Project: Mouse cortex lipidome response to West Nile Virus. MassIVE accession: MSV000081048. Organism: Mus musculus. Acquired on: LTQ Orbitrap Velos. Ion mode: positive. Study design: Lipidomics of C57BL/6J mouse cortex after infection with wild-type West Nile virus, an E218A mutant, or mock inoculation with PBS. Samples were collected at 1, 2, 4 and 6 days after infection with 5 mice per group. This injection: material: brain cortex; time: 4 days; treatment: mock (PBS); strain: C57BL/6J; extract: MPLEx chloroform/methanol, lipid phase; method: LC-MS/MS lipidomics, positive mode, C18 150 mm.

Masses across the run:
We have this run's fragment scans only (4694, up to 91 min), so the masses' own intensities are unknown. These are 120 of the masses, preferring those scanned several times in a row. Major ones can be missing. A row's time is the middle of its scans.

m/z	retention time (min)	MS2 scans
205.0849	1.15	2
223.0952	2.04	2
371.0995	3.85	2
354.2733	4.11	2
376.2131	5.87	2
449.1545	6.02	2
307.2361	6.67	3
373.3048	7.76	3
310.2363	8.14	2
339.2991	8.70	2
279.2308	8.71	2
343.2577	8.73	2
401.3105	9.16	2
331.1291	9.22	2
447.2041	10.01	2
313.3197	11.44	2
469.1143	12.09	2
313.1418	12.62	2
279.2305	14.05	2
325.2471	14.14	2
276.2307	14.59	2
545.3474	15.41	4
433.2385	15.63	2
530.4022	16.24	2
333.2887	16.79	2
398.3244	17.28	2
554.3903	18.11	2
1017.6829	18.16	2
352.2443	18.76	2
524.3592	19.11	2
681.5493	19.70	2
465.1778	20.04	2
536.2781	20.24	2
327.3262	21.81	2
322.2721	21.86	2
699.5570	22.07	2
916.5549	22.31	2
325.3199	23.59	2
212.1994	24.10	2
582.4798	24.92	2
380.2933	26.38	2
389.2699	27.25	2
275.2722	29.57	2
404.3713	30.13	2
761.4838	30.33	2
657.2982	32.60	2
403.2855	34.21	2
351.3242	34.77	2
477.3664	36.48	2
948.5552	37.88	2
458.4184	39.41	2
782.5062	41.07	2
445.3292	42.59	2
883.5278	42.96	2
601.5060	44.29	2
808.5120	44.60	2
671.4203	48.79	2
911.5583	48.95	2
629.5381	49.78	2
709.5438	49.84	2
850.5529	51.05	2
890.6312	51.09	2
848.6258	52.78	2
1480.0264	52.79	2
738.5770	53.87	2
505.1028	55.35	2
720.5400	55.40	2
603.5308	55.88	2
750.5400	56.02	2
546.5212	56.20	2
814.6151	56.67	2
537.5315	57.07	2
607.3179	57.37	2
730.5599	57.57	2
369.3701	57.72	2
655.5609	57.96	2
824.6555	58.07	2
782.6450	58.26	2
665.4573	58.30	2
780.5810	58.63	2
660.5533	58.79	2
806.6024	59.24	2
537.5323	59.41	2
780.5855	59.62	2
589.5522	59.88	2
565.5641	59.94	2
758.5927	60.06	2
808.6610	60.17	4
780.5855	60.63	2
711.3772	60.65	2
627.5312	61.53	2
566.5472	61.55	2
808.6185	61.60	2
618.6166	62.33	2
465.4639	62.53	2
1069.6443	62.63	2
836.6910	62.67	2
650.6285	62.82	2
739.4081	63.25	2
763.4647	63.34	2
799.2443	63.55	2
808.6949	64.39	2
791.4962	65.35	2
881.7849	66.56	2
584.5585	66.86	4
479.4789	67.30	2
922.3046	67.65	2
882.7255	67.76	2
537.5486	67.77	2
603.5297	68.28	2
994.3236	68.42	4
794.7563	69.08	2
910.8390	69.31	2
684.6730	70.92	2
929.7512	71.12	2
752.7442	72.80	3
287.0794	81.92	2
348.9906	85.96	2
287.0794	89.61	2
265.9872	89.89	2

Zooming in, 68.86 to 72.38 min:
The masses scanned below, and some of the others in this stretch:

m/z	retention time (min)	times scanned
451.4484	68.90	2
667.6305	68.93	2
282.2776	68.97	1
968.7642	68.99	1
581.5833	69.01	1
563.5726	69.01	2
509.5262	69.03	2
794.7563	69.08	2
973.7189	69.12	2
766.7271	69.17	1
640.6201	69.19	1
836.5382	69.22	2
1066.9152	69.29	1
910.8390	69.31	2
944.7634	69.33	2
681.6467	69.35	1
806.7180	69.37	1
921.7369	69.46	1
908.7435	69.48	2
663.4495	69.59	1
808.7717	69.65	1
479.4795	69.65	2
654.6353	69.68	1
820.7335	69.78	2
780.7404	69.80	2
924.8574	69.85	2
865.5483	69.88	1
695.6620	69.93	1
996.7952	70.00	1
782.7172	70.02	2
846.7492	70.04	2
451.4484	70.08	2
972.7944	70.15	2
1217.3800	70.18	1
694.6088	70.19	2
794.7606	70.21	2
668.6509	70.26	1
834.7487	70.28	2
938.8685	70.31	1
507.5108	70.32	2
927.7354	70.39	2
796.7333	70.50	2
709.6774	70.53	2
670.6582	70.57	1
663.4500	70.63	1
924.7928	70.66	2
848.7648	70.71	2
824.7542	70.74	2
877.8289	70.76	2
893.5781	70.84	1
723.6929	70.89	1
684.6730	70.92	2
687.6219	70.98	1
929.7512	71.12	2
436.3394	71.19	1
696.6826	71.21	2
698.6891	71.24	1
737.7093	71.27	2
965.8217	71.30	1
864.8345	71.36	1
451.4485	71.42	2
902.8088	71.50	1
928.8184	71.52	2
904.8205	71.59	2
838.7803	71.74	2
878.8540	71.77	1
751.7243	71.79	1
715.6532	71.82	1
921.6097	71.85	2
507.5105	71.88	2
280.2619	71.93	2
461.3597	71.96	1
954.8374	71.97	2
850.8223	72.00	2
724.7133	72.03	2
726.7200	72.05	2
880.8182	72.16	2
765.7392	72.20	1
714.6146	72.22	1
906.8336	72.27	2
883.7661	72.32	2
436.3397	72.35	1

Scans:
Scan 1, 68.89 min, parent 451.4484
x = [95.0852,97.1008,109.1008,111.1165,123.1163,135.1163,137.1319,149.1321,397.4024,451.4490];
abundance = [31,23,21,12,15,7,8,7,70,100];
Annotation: Level 4: C30H59O2+.
Annotated peaks: 95.0852: C7H11+; 97.1008: C7H13+; 109.1008: C8H13+; 111.1165: C8H15+; 123.1163: C9H15+; 135.1163: C10H15+; 137.1319: C10H17+; 149.1321: C11H17+; 397.4024: C26H53O2+ loss of C4H6; 451.4490: C30H59O2+ precursor

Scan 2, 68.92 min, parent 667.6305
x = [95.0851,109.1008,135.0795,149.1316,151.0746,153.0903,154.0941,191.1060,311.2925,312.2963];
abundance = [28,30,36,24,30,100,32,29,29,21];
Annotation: Tentative composition C41H83N2O4+. This scan alone may not settle the call. Confidence 0.90.
Annotated peaks: 95.0851: C7H11+; 109.1008: C8H13+; 135.0795: C9H11O+; 149.1316: C11H17+; 151.0746: C9H11O2+; 153.0903: C9H13O2+; 191.1060: C12H15O2+; 311.2925: C20H39O2+

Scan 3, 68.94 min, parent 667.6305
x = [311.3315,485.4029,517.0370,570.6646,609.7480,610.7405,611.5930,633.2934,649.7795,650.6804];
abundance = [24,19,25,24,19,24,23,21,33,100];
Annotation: Composition C41H83N2O4+; not identified further. This scan alone may not settle the call.

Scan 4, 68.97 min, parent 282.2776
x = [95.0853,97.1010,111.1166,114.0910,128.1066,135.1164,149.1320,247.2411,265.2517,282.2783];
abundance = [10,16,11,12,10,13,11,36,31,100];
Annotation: A weak lead: FA 18:1 amide, C18H35NO, [M+H]+. Confidence 0.50.
Annotated peaks: 95.0853: C7H11+; 97.1010: C7H13+; 111.1166: C8H15+; 114.0910: C6H12NO+; 128.1066: C7H14NO+; 135.1164: C10H15+; 149.1320: C11H17+; 247.2411: C18H31+ loss of H2O + NH3; 265.2517: C18H33O+ loss of NH3; 282.2783: C18H36NO+ precursor

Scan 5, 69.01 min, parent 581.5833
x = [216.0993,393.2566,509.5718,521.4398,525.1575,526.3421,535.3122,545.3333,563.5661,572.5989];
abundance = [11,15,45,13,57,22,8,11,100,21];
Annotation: Tentative composition C38H77O3+. This scan alone may not settle the call.

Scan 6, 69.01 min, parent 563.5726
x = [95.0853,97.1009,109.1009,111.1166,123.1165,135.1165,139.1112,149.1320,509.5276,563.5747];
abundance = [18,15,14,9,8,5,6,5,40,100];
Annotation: Tentative composition C38H75O2+. This ion alone may not settle the call. Confidence 0.60.
Annotated peaks: 95.0853: C7H11+; 97.1009: C7H13+; 109.1009: C8H13+; 111.1166: C8H15+; 123.1165: C9H15+; 135.1165: C10H15+; 139.1112: C9H15O+; 149.1320: C11H17+; 509.5276: C34H69O2+ loss of C4H6; 563.5747: C38H75O2+ precursor

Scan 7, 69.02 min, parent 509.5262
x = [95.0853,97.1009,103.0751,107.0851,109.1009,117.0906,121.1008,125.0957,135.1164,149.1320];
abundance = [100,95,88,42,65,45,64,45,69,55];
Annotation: [M+H]+ of C34H68O2; a weak lead is Methyl Tritriacontanoate, CCCCCCCCCCCCCCCCCCCCCCCCCCCCCCCCC(=O)OC or something close to it. Confidence 0.51. Class: Fatty Acyls.
Annotated peaks: 95.0853: C7H11+; 97.1009: C7H13+; 103.0751: C5H11O2+; 107.0851: C8H11+; 109.1009: C8H13+; 117.0906: C6H13O2+; 121.1008: C9H13+; 125.0957: C8H13O+; 135.1164: C10H15+; 149.1320: C11H17+
Possible structures for C34H68O2 [M+H]+ (probability): 0.14 Methyl Tritriacontanoate, CCCCCCCCCCCCCCCCCCCCCCCCCCCCCCCCC(=O)OC; 0.08 decyl tetracosanoate, CCCCCCCCCCCCCCCCCCCCCCCC(=O)OCCCCCCCCCC; 0.06 octyl hexacosanoate, CCCCCCCCCCCCCCCCCCCCCCCCCC(=O)OCCCCCCCC; 0.72 something else

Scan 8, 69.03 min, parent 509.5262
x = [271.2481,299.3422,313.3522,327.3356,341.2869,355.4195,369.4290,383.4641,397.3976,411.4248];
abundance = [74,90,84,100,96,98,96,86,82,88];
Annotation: Tentative composition C34H69O2+. Some main peaks are unassigned, so the spectrum may be mixed.

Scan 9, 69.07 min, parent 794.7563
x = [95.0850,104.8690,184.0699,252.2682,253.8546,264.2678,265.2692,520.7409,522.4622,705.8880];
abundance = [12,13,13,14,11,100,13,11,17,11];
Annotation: Tentative composition C50H100NO5+. Confidence 0.86.
Annotated peaks: 95.0850: C7H11+; 252.2682: C17H34N+; 264.2678: C18H34N+
Possible structures for C50H99NO5 [M+H]+ (probability): 0.29 CCCCCCCCCCCCCC=CC(O)C(CO)NC(=O)CCCCCCCCCCCCCCCOCCCCCCCCCCCCCCCCO; 0.71 something else

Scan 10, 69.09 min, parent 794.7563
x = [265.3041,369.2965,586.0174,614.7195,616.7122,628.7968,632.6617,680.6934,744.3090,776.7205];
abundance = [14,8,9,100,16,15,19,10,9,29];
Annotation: Tentative composition C50H100NO5+.

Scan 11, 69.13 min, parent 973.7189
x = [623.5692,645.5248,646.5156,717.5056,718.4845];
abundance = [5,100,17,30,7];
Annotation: Tentative composition C63H98NaO6+.
Annotated peaks: 623.5692: C41H76NaO2+; 645.5248: C44H69O3+; 646.5156: C40H70O6+•

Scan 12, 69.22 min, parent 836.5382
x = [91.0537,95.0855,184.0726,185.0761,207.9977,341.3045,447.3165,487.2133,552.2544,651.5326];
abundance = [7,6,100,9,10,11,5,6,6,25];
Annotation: A weak lead: PS 40:6, C46H78NO10P, [M+H]+. This scan alone may not settle the call. Confidence 0.67.
Annotated peaks: 91.0537: C7H7+; 95.0855: C7H11+; 184.0726: C5H15NO4P+; 341.3045: C21H41O3+

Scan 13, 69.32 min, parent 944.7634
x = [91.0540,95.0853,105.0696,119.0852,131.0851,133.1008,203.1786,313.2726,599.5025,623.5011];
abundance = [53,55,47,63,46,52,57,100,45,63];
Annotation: triacylglycerol; TG 58:10; C61H98O6; [M+NH4]+.
Annotated peaks: 91.0540: C7H7+; 95.0853: C7H11+; 105.0696: C8H9+; 119.0852: C9H11+; 131.0851: C10H11+; 133.1008: C10H13+; 203.1786: C15H23+; 313.2726: C19H37O3+; 599.5025: C39H67O4+; 623.5011: C41H67O4+

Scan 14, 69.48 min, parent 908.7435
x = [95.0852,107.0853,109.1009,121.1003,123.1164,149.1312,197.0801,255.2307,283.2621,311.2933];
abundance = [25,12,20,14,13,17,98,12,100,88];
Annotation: Fragments with one fitting formula: 123.1164 C9H15+, 121.1003 C9H13+, 109.1009 C8H13+, 107.0853 C8H11+, 95.0852 C7H11+. Formula: undetermined. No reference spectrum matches.

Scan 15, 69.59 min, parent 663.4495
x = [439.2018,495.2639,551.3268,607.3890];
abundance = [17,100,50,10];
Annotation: Level 2: Tris(2,4-di-tert-butylphenyl)phosphate | C42H63O4P | [M+H]+ | CC(C)(C)c1ccc(OP(=O)(Oc2ccc(C(C)(C)C)cc2C(C)(C)C)Oc2ccc(C(C)(C)C)cc2C(C)(C)C)c(C(C)(C)C)c1 Regioisomers cannot be ruled out by MS2. Class: Organic acids and derivatives / Organic phosphoric acids and derivatives.
Annotated peaks: 439.2018: C26H32O4P+; 495.2639: C30H40O4P+; 551.3268: C34H48O4P+; 607.3890: C38H56O4P+ loss of C4H8

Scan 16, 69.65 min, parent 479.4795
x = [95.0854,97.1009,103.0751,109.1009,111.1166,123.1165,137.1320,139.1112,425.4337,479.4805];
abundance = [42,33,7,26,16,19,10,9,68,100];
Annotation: Tentative composition C32H63O2+. Confidence 0.58.
Annotated peaks: 95.0854: C7H11+; 97.1009: C7H13+; 103.0751: C5H11O2+; 109.1009: C8H13+; 111.1166: C8H15+; 123.1165: C9H15+; 137.1320: C10H17+; 139.1112: C9H15O+; 425.4337: C28H57O2+ loss of C4H6; 479.4805: C32H63O2+ precursor

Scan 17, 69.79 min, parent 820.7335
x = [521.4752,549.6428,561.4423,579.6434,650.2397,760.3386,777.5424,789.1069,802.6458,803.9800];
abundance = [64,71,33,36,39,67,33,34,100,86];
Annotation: Tentative composition C51H98NO6+.

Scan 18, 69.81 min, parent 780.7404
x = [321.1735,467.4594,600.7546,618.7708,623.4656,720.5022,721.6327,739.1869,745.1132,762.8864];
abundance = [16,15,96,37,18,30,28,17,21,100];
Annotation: Tentative composition C49H98NO5+.

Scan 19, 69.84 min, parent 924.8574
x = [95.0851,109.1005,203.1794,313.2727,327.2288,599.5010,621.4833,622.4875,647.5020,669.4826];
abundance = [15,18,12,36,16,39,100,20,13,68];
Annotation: Fragments with one fitting formula: 109.1005 C8H13+, 95.0851 C7H11+. Formula: undetermined. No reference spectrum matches.

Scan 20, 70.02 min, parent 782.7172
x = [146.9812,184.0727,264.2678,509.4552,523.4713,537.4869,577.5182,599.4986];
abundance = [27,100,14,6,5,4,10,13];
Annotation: [M+NH4]+ of TG 45:0, C48H92O6; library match, given at the level the spectrum supports. Class: triacylglycerol.
Annotated peaks: 509.4552: C32H61O4+; 523.4713: C33H63O4+; 537.4869: C34H65O4+

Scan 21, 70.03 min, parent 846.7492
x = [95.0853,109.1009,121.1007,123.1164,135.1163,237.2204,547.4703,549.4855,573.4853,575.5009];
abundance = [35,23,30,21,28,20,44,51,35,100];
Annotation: Level 3: TG 50:3 | C53H96O6 | [M+NH4]+. Sum composition; the individual chains are not resolved.
Annotated peaks: 95.0853: C7H11+; 109.1009: C8H13+; 121.1007: C9H13+; 123.1164: C9H15+; 135.1163: C10H15+; 237.2204: C16H29O+; 547.4703: C35H63O4+; 549.4855: C35H65O4+; 573.4853: C37H65O4+; 575.5009: C37H67O4+

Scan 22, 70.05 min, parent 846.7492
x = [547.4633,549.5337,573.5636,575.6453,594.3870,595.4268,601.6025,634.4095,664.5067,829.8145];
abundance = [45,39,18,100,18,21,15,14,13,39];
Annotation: Tentative composition C53H100NO6+.

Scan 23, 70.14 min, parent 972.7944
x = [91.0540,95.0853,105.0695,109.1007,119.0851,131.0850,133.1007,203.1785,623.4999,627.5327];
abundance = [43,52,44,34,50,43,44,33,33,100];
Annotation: Level 3: TG 60:10 | C63H102O6 | [M+NH4]+. Only the total of carbons and double bonds is known.
Annotated peaks: 91.0540: C7H7+; 95.0853: C7H11+; 105.0695: C8H9+; 109.1007: C8H13+; 119.0851: C9H11+; 131.0850: C10H11+; 133.1007: C10H13+; 203.1785: C15H23+; 623.4999: C41H67O4+; 627.5327: C41H71O4+

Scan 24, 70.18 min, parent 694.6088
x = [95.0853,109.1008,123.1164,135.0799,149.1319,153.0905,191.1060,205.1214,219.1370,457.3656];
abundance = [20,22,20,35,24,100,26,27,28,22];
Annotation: Ion C46H80NO3+, likely [M+NH4]+ of C46H76O3; structure open. Confidence 0.93. Class: Prenol lipids.
Annotated peaks: 95.0853: C7H11+; 109.1008: C8H13+; 123.1164: C9H15+; 135.0799: C9H11O+; 149.1319: C11H17+; 153.0905: C9H13O2+; 191.1060: C12H15O2+; 205.1214: C13H17O2+; 219.1370: C14H19O2+; 457.3656: C30H49O3+
Possible structures for C46H76O3 [M+NH4]+ (probability): 0.11 CCCCCCCCCCCCCCCCCC(=O)Oc1cc2c(c(C)c1C)OC(C)(CCC=C(C)CCC=C(C)CCC=C(C)C)CC2 (in silico); 0.89 something else

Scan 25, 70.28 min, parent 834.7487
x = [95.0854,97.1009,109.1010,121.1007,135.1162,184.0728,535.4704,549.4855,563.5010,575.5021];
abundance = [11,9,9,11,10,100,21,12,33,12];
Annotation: C52H96O6, seen as [M+NH4]+: TG 49:2. Only the total of carbons and double bonds is known. Belongs to triacylglycerol.
Annotated peaks: 95.0854: C7H11+; 97.1009: C7H13+; 109.1010: C8H13+; 121.1007: C9H13+; 135.1162: C10H15+; 535.4704: C34H63O4+; 549.4855: C35H65O4+; 563.5010: C36H67O4+; 575.5021: C37H67O4+

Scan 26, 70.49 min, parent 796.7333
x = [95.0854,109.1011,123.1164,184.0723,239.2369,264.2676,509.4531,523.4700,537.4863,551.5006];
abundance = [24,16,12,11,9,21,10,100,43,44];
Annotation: Composition C49H98NO6+; not identified further. Confidence 0.99. Class: Glycerolipids.
Annotated peaks: 95.0854: C7H11+; 109.1011: C8H13+; 123.1164: C9H15+; 239.2369: C16H31O+; 264.2676: C18H34N+; 509.4531: C32H61O4+; 523.4700: C33H63O4+; 537.4863: C34H65O4+; 551.5006: C35H67O4+

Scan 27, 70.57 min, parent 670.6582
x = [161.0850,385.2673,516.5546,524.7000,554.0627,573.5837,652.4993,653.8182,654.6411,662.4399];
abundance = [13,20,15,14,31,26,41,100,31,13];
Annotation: Tentative composition C42H86NO4+. The selected precursor is its M+2 isotope peak.

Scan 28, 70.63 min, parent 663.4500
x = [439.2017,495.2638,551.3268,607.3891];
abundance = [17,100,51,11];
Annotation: [M+H]+ of Tris(2,4-di-tert-butylphenyl)phosphate (C42H63O4P); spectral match. CC(C)(C)c1ccc(OP(=O)(Oc2ccc(C(C)(C)C)cc2C(C)(C)C)Oc2ccc(C(C)(C)C)cc2C(C)(C)C)c(C(C)(C)C)c1. Class: Organic acids and derivatives > Organic phosphoric acids and derivatives.
Annotated peaks: 439.2017: C26H32O4P+; 495.2638: C30H40O4P+; 551.3268: C34H48O4P+; 607.3891: C38H56O4P+ loss of C4H8

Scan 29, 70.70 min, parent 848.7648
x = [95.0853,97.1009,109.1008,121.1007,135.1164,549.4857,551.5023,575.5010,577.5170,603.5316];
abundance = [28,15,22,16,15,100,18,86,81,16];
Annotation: triacylglycerol; TG 50:2; C53H98O6; [M+NH4]+.
Annotated peaks: 95.0853: C7H11+; 97.1009: C7H13+; 109.1008: C8H13+; 121.1007: C9H13+; 135.1164: C10H15+; 549.4857: C35H65O4+; 551.5023: C35H67O4+; 575.5010: C37H67O4+; 577.5170: C37H69O4+; 603.5316: C39H71O4+

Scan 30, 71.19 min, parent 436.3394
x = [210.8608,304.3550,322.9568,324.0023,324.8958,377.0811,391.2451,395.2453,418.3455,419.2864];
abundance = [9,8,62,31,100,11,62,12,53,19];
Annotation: Tentative composition C26H46NO4+. This scan alone may not settle the call. Some main peaks are unassigned, so the spectrum may be mixed.

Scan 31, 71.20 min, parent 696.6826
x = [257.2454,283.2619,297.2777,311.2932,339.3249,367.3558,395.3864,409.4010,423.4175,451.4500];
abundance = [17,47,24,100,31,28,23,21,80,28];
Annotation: Ion C44H90NO4+, likely [M+NH4]+ of C44H86O4; structure open. Confidence 0.94.
Annotated peaks: 283.2619: C18H35O2+; 297.2777: C19H37O2+; 311.2932: C20H39O2+; 339.3249: C22H43O2+; 367.3558: C24H47O2+; 395.3864: C26H51O2+; 409.4010: C27H53O2+; 423.4175: C28H55O2+; 451.4500: C30H59O2+

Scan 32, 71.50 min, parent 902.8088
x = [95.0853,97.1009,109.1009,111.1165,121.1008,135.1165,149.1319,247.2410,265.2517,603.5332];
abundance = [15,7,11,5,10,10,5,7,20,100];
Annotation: [M+NH4]+ of TG 54:3, C57H104O6 (rule-based lipid annotation).
Annotated peaks: 95.0853: C7H11+; 97.1009: C7H13+; 109.1009: C8H13+; 111.1165: C8H15+; 121.1008: C9H13+; 135.1165: C10H15+; 149.1319: C11H17+; 247.2410: C18H31+; 265.2517: C18H33O+; 603.5332: C39H71O4+

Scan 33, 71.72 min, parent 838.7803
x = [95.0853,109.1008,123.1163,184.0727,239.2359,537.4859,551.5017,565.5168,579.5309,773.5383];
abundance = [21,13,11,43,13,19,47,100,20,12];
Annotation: [M+NH4]+ of TG 49:0, C52H100O6 (rule-based lipid annotation). Only the total of carbons and double bonds is known.
Annotated peaks: 95.0853: C7H11+; 109.1008: C8H13+; 123.1163: C9H15+; 239.2359: C16H31O+; 537.4859: C34H65O4+; 551.5017: C35H67O4+; 565.5168: C36H69O4+; 579.5309: C37H71O4+

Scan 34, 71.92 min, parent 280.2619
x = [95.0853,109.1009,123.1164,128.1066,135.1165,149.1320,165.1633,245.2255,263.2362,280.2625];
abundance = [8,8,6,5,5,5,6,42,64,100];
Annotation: Composition C18H34NO+; not identified further. Confidence 1.00. Class: Fatty Acyls.
Annotated peaks: 95.0853: C7H11+; 109.1009: C8H13+; 123.1164: C9H15+; 128.1066: C7H14NO+; 135.1165: C10H15+; 149.1320: C11H17+; 165.1633: C12H21+; 245.2255: C18H29+ loss of H2O + NH3; 263.2362: C18H31O+ loss of NH3; 280.2625: C18H34NO+ precursor

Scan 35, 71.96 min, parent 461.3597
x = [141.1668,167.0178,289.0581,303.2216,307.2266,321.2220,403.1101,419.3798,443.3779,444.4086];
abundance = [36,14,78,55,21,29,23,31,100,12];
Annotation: Tentative composition C29H49O4+. This ion alone may not settle the call. Some main peaks are unassigned, so the spectrum may be mixed.

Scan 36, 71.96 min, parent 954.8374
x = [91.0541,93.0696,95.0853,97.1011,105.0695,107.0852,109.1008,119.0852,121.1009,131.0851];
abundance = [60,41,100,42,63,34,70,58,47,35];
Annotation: Tentative composition C61H112NO6+.
Annotated peaks: 91.0541: C7H7+; 93.0696: C7H9+; 95.0853: C7H11+; 97.1011: C7H13+; 105.0695: C8H9+; 107.0852: C8H11+; 109.1008: C8H13+; 119.0852: C9H11+; 121.1009: C9H13+; 131.0851: C10H11+

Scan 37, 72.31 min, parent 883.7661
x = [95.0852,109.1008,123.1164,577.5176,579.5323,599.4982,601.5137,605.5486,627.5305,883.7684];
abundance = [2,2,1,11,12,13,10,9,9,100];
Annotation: Ion C55H104NaO6+, likely [M+Na]+ of C55H104O6; structure open. Confidence 0.96. Class: Glycerolipids.
Annotated peaks: 95.0852: C7H11+; 109.1008: C8H13+; 123.1164: C9H15+; 599.4982: C37H68NaO4+; 601.5137: C37H70NaO4+; 627.5305: C39H72NaO4+; 883.7684: C55H104NaO6+ precursor

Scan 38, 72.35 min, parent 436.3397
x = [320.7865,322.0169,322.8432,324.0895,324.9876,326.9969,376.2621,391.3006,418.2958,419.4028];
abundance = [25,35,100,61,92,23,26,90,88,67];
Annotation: Tentative composition C26H46NO4+. Some main peaks are unassigned, so the spectrum may be mixed.

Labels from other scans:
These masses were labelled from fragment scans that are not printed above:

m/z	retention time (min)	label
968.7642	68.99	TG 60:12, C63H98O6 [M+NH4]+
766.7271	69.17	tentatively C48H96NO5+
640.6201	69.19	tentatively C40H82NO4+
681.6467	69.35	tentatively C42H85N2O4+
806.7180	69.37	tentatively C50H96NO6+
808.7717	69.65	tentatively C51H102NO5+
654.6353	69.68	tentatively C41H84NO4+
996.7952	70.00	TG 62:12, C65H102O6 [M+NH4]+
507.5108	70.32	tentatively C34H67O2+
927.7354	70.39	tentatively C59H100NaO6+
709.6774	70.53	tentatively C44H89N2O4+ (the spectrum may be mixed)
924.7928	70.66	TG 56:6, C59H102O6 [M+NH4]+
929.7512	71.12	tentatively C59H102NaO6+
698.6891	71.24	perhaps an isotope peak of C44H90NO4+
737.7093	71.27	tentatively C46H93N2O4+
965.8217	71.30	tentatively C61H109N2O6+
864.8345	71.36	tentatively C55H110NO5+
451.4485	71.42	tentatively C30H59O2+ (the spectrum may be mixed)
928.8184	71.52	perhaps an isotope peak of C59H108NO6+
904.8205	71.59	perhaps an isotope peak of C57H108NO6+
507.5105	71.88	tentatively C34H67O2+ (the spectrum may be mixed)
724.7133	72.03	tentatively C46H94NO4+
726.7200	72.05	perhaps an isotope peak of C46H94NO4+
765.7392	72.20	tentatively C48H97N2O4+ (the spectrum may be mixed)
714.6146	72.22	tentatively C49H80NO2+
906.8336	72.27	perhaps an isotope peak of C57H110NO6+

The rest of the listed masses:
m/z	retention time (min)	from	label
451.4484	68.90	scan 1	C30H59O2+
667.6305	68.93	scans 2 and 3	tentatively C41H83N2O4+
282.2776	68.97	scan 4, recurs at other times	tentatively FA 18:1 amide, C18H35NO [M+H]+, usually a lab contaminant (perhaps background, or a peak's tail)
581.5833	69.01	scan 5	tentatively C38H77O3+
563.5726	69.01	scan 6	tentatively C38H75O2+
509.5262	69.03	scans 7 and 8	tentatively Methyl Tritriacontanoate or an isomer, C34H68O2 [M+H]+
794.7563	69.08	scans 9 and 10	tentatively C50H100NO5+
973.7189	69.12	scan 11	tentatively C63H98NaO6+
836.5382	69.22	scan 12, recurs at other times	tentatively PS 40:6, C46H78NO10P [M+H]+ (perhaps background, or a peak's tail)
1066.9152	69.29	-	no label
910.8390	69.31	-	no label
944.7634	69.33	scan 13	TG 58:10, C61H98O6 [M+NH4]+
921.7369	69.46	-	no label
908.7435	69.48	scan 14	no label
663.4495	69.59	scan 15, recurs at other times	putatively Tris(2,4-di-tert-butylphenyl)phosphate, C42H63O4P [M+H]+, usually a lab contaminant (perhaps background, or a peak's tail)
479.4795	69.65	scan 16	tentatively C32H63O2+
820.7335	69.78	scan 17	tentatively C51H98NO6+
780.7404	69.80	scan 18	tentatively C49H98NO5+
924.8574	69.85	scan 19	no label
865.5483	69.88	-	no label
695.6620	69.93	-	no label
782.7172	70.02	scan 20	putatively TG 45:0, C48H92O6 [M+NH4]+
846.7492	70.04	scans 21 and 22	TG 50:3, C53H96O6 [M+NH4]+
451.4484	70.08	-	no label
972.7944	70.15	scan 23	TG 60:10, C63H102O6 [M+NH4]+
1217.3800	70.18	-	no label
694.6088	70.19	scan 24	probably C46H76O3 [M+NH4]+
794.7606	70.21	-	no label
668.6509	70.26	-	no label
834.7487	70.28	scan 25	putatively TG 49:2, C52H96O6 [M+NH4]+
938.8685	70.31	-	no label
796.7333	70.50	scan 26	C49H98NO6+
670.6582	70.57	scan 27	perhaps an isotope peak of C42H86NO4+
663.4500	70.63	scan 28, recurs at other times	putatively Tris(2,4-di-tert-butylphenyl)phosphate, C42H63O4P [M+H]+, usually a lab contaminant (perhaps background, or a peak's tail)
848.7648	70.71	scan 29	TG 50:2, C53H98O6 [M+NH4]+
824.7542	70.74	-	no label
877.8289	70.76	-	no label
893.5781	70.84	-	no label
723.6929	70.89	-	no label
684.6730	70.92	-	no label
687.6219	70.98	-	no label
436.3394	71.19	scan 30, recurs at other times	tentatively C26H46NO4+ (the spectrum may be mixed) (perhaps background, or a peak's tail)
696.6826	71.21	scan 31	probably C44H86O4 [M+NH4]+
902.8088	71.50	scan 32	TG 54:3, C57H104O6 [M+NH4]+
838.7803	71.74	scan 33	TG 49:0, C52H100O6 [M+NH4]+
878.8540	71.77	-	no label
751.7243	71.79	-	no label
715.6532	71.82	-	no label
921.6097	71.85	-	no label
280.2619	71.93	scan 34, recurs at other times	C18H34NO+ (perhaps background, or a peak's tail)
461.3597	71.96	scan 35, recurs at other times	tentatively C29H49O4+ (the spectrum may be mixed) (perhaps background, or a peak's tail)
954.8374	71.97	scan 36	tentatively C61H112NO6+
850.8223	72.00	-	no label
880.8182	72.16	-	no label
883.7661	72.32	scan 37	probably C55H104O6 [M+Na]+
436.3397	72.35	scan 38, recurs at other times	tentatively C26H46NO4+ (the spectrum may be mixed) (perhaps background, or a peak's tail)